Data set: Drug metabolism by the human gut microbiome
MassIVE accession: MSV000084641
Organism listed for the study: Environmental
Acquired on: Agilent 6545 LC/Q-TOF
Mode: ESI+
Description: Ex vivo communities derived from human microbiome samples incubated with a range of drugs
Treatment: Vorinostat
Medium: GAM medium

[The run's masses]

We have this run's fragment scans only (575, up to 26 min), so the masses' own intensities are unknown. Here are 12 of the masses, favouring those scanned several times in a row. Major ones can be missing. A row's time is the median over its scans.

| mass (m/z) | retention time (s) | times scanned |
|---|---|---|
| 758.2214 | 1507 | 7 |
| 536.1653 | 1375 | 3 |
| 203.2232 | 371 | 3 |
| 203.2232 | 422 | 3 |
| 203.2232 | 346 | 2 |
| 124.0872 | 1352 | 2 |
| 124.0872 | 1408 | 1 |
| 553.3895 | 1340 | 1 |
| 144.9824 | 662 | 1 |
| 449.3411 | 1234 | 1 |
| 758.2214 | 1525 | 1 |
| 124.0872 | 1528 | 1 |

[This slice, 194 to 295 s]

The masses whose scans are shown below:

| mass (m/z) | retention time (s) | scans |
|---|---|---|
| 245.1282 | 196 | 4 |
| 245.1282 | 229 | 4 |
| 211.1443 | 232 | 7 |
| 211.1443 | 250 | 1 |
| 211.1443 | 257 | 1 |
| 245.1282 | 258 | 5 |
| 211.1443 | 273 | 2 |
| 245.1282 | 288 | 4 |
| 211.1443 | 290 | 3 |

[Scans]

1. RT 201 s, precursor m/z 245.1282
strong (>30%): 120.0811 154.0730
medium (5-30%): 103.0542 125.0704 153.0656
Tentatively cyclo(L-Phe-D-Pro), O=C1NC(Cc2ccccc2)C(=O)N2CCCC12 or a related isomer (C14H16N2O2, [M+H]+). Likely class: Carboxylic acids and derivatives.
Annotated peaks: 103.0542 C8H7+; 120.0811 C8H10N+; 125.0704 C6H9N2O+; 153.0656 C7H9N2O2+; 154.0730 C7H10N2O2+•
Ranked candidates for C14H16N2O2 [M+H]+: 44% cyclo(L-Phe-D-Pro), O=C1NC(Cc2ccccc2)C(=O)N2CCCC12; 56% other

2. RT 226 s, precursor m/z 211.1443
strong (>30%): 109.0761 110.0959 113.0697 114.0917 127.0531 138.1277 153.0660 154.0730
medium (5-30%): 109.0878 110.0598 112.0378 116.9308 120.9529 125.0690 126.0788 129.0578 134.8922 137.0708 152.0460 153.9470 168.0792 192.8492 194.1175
Tentatively Cyclo(proline-leucine), CC(C)CC1NC(=O)C2CCCN2C1=O or a related isomer (C11H18N2O2, [M+H]+). Likely class: Carboxylic acids and derivatives.
Annotated peaks: 109.0761 C6H9N2+; 110.0598 C6H8NO+; 110.0959 C7H12N+; 114.0917 C6H12NO+; 137.0708 C7H9N2O+; 138.1277 C9H16N+; 153.0660 C7H9N2O2+; 154.0730 C7H10N2O2+•; 194.1175 C11H16NO2+
Ranked candidates for C11H18N2O2 [M+H]+: 33% Cyclo(proline-leucine), CC(C)CC1NC(=O)C2CCCN2C1=O; 67% other

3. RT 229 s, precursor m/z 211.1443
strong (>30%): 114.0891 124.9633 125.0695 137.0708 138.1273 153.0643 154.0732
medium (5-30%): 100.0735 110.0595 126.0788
Tentatively Cyclo(proline-leucine), CC(C)CC1NC(=O)C2CCCN2C1=O or a related isomer (C11H18N2O2, [M+H]+). Likely class: Carboxylic acids and derivatives.
Annotated peaks: 110.0595 C6H8NO+; 137.0708 C7H9N2O+; 138.1273 C9H16N+; 154.0732 C7H10N2O2+•
Ranked candidates for C11H18N2O2 [M+H]+: 35% Cyclo(proline-leucine), CC(C)CC1NC(=O)C2CCCN2C1=O; 65% other

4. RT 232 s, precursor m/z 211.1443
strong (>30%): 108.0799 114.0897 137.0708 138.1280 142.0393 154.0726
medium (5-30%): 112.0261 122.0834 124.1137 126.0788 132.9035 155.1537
Tentatively Cyclo(proline-leucine), CC(C)CC1NC(=O)C2CCCN2C1=O or a related isomer (C11H18N2O2, [M+H]+).
Annotated peaks: 108.0799 C7H10N+; 112.0261 C4H4N2O2+•; 137.0708 C7H9N2O+; 138.1280 C9H16N+; 154.0726 C7H10N2O2+•; 155.1537 C9H19N2+
Ranked candidates for C11H18N2O2 [M+H]+: 33% Cyclo(proline-leucine), CC(C)CC1NC(=O)C2CCCN2C1=O; 67% other

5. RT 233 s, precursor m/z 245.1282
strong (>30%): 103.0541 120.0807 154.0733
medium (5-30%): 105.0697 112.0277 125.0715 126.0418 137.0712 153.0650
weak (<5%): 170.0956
Likely cyclo(L-Phe-D-Pro), O=C1NC(Cc2ccccc2)C(=O)N2CCCC12 or a close isomer (C14H16N2O2, [M+H]+). Likely class: Carboxylic acids and derivatives.
Annotated peaks: 103.0541 C8H7+; 105.0697 C8H9+; 120.0807 C8H10N+; 125.0715 C6H9N2O+; 137.0712 C7H9N2O+; 153.0650 C7H9N2O2+; 154.0733 C7H10N2O2+•; 170.0956 C12H12N+
Ranked candidates for C14H16N2O2 [M+H]+: 40% cyclo(L-Phe-D-Pro), O=C1NC(Cc2ccccc2)C(=O)N2CCCC12; 60% other

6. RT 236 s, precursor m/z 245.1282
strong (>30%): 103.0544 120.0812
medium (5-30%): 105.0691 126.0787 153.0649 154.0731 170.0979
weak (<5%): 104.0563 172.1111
Likely cyclo(L-Phe-D-Pro), O=C1NC(Cc2ccccc2)C(=O)N2CCCC12 or a close isomer (C14H16N2O2, [M+H]+). Likely class: Carboxylic acids and derivatives.
Annotated peaks: 103.0544 C8H7+; 105.0691 C8H9+; 120.0812 C8H10N+; 153.0649 C7H9N2O2+; 154.0731 C7H10N2O2+•; 172.1111 C12H14N+
Ranked candidates for C14H16N2O2 [M+H]+: 40% cyclo(L-Phe-D-Pro), O=C1NC(Cc2ccccc2)C(=O)N2CCCC12; 60% other

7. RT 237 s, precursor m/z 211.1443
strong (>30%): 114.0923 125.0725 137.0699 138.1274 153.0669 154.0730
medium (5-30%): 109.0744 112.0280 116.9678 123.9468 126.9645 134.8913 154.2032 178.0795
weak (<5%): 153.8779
Tentative composition C11H19N2O2+. This scan alone may not settle the call.

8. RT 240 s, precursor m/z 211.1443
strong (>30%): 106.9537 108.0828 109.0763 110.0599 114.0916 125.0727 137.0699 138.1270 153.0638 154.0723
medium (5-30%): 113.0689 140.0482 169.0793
Tentatively Cyclo(proline-leucine), CC(C)CC1NC(=O)C2CCCN2C1=O or a related isomer (C11H18N2O2, [M+H]+). Likely class: Carboxylic acids and derivatives.
Annotated peaks: 109.0763 C6H9N2+; 110.0599 C6H8NO+; 114.0916 C6H12NO+; 137.0699 C7H9N2O+; 138.1270 C9H16N+
Ranked candidates for C11H18N2O2 [M+H]+: 34% Cyclo(proline-leucine), CC(C)CC1NC(=O)C2CCCN2C1=O; 66% other

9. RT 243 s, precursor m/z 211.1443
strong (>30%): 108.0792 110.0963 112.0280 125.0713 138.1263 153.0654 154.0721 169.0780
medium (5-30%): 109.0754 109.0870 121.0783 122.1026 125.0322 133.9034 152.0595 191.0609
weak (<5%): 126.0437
Ion C11H19N2O2+, likely [M+H]+ of C11H18N2O2; structure open.

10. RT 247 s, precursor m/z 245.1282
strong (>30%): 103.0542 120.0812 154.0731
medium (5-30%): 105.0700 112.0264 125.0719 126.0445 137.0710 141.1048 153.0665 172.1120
Tentatively cyclo(L-Phe-D-Pro), O=C1NC(Cc2ccccc2)C(=O)N2CCCC12 or a related isomer (C14H16N2O2, [M+H]+). Likely class: Carboxylic acids and derivatives.
Annotated peaks: 103.0542 C8H7+; 105.0700 C8H9+; 120.0812 C8H10N+; 137.0710 C7H9N2O+; 153.0665 C7H9N2O2+; 154.0731 C7H10N2O2+•; 172.1120 C12H14N+
Ranked candidates for C14H16N2O2 [M+H]+: 44% cyclo(L-Phe-D-Pro), O=C1NC(Cc2ccccc2)C(=O)N2CCCC12; 56% other

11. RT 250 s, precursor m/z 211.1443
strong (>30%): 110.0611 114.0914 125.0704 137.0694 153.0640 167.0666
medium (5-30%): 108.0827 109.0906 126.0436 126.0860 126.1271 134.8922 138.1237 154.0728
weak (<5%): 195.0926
The ion is C11H19N2O2+.

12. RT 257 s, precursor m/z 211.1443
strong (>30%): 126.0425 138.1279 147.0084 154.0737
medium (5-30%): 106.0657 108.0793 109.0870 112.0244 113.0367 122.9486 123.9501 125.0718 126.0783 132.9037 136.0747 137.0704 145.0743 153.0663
Ion C11H19N2O2+, likely [M+H]+ of C11H18N2O2; structure open.
Annotated peaks: 106.0657 C7H8N+; 125.0718 C6H9N2O+; 126.0425 C5H6N2O2+•; 136.0747 C8H10NO+; 137.0704 C7H9N2O+; 138.1279 C9H16N+; 153.0663 C7H9N2O2+; 154.0737 C7H10N2O2+•
Ranked candidates for C11H18N2O2 [M+H]+: 33% Cyclo(proline-leucine), CC(C)CC1NC(=O)C2CCCN2C1=O; 67% other

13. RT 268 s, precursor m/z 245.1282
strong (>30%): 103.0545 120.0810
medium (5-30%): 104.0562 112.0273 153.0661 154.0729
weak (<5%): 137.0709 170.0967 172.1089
Likely cyclo(L-Phe-D-Pro), O=C1NC(Cc2ccccc2)C(=O)N2CCCC12 or a close isomer (C14H16N2O2, [M+H]+). Likely class: Carboxylic acids and derivatives.
Annotated peaks: 103.0545 C8H7+; 120.0810 C8H10N+; 137.0709 C7H9N2O+; 153.0661 C7H9N2O2+; 154.0729 C7H10N2O2+•; 170.0967 C12H12N+
Ranked candidates for C14H16N2O2 [M+H]+: 40% cyclo(L-Phe-D-Pro), O=C1NC(Cc2ccccc2)C(=O)N2CCCC12; 60% other

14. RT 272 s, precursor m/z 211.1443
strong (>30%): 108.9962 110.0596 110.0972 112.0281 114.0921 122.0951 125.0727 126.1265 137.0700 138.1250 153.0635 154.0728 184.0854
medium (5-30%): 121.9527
Tentative composition C11H19N2O2+. This scan alone may not settle the call.

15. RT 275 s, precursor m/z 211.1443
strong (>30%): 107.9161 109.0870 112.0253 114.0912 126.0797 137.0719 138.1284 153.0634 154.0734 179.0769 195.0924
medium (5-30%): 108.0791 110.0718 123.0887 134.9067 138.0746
Tentative composition C11H19N2O2+.

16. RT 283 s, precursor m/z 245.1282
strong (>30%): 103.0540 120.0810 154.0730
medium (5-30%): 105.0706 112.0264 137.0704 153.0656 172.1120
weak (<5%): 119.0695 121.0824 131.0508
Tentatively cyclo(L-Phe-D-Pro), O=C1NC(Cc2ccccc2)C(=O)N2CCCC12 or a related isomer (C14H16N2O2, [M+H]+). Likely class: Carboxylic acids and derivatives.
Annotated peaks: 103.0540 C8H7+; 105.0706 C8H9+; 120.0810 C8H10N+; 137.0704 C7H9N2O+; 153.0656 C7H9N2O2+; 154.0730 C7H10N2O2+•; 172.1120 C12H14N+
Ranked candidates for C14H16N2O2 [M+H]+: 44% cyclo(L-Phe-D-Pro), O=C1NC(Cc2ccccc2)C(=O)N2CCCC12; 56% other

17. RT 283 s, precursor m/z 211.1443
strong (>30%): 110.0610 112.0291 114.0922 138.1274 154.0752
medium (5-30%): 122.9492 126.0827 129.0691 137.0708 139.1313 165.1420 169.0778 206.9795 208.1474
Tentatively Cyclo(proline-leucine), CC(C)CC1NC(=O)C2CCCN2C1=O or a related isomer (C11H18N2O2, [M+H]+).
Annotated peaks: 110.0610 C6H8NO+; 114.0922 C6H12NO+; 129.0691 C10H9+; 137.0708 C7H9N2O+; 138.1274 C9H16N+
Ranked candidates for C11H18N2O2 [M+H]+: 33% Cyclo(proline-leucine), CC(C)CC1NC(=O)C2CCCN2C1=O; 67% other

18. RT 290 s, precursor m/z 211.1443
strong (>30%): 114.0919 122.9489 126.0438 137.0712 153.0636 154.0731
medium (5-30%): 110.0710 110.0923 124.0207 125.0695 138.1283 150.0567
Tentatively Cyclo(proline-leucine), CC(C)CC1NC(=O)C2CCCN2C1=O or a related isomer (C11H18N2O2, [M+H]+). Likely class: Carboxylic acids and derivatives.
Annotated peaks: 114.0919 C6H12NO+; 137.0712 C7H9N2O+; 138.1283 C9H16N+; 154.0731 C7H10N2O2+•
Ranked candidates for C11H18N2O2 [M+H]+: 34% Cyclo(proline-leucine), CC(C)CC1NC(=O)C2CCCN2C1=O; 66% other

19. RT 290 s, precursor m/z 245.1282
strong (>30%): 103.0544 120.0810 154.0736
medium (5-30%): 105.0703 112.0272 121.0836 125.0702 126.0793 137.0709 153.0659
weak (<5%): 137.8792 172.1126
Likely cyclo(L-Phe-D-Pro), O=C1NC(Cc2ccccc2)C(=O)N2CCCC12 or a close isomer (C14H16N2O2, [M+H]+). Likely class: Carboxylic acids and derivatives.
Annotated peaks: 103.0544 C8H7+; 105.0703 C8H9+; 112.0272 C4H4N2O2+•; 120.0810 C8H10N+; 125.0702 C6H9N2O+; 137.0709 C7H9N2O+; 153.0659 C7H9N2O2+; 154.0736 C7H10N2O2+•; 172.1126 C12H14N+
Ranked candidates for C14H16N2O2 [M+H]+: 40% cyclo(L-Phe-D-Pro), O=C1NC(Cc2ccccc2)C(=O)N2CCCC12; 60% other

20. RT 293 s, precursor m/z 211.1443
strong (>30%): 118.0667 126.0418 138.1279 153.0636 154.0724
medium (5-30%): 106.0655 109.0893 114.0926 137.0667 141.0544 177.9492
Tentatively Cyclo(proline-leucine), CC(C)CC1NC(=O)C2CCCN2C1=O or a related isomer (C11H18N2O2, [M+H]+).

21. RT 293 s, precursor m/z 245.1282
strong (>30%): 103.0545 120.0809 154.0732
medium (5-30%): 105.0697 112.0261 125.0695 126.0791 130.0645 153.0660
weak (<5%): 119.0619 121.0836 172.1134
Tentatively cyclo(L-Phe-D-Pro), O=C1NC(Cc2ccccc2)C(=O)N2CCCC12 or a related isomer (C14H16N2O2, [M+H]+). Likely class: Carboxylic acids and derivatives.
Annotated peaks: 103.0545 C8H7+; 105.0697 C8H9+; 120.0809 C8H10N+; 130.0645 C9H8N+; 153.0660 C7H9N2O2+; 154.0732 C7H10N2O2+•
Ranked candidates for C14H16N2O2 [M+H]+: 44% cyclo(L-Phe-D-Pro), O=C1NC(Cc2ccccc2)C(=O)N2CCCC12; 56% other

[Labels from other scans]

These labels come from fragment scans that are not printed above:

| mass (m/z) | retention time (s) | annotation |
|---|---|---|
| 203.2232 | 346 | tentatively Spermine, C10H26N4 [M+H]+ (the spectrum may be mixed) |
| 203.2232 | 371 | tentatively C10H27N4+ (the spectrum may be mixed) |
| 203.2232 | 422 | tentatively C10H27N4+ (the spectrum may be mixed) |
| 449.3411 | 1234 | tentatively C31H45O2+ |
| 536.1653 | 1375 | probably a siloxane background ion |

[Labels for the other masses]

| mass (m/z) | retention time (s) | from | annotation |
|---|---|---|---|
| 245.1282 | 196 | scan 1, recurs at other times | tentatively cyclo(L-Phe-D-Pro) or an isomer, C14H16N2O2 [M+H]+ (perhaps background, or a peak's tail) |
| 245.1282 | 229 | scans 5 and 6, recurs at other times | likely cyclo(L-Phe-D-Pro) or an isomer, C14H16N2O2 [M+H]+ (perhaps background, or a peak's tail) |
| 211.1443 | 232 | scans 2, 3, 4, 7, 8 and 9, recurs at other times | tentatively Cyclo(proline-leucine) or an isomer, C11H18N2O2 [M+H]+ (perhaps background, or a peak's tail) |
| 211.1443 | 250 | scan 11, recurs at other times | probably C11H19N2O2+ (perhaps background, or a peak's tail) |
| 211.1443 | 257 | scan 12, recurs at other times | probably C11H18N2O2 [M+H]+ (perhaps background, or a peak's tail) |
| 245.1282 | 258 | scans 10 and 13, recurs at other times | likely cyclo(L-Phe-D-Pro) or an isomer, C14H16N2O2 [M+H]+ (perhaps background, or a peak's tail) |
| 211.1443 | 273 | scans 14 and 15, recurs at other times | tentatively C11H19N2O2+ (perhaps background, or a peak's tail) |
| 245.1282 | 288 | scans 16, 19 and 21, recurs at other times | likely cyclo(L-Phe-D-Pro) or an isomer, C14H16N2O2 [M+H]+ (perhaps background, or a peak's tail) |
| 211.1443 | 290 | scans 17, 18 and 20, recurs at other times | tentatively Cyclo(proline-leucine) or an isomer, C11H18N2O2 [M+H]+ (perhaps background, or a peak's tail) |
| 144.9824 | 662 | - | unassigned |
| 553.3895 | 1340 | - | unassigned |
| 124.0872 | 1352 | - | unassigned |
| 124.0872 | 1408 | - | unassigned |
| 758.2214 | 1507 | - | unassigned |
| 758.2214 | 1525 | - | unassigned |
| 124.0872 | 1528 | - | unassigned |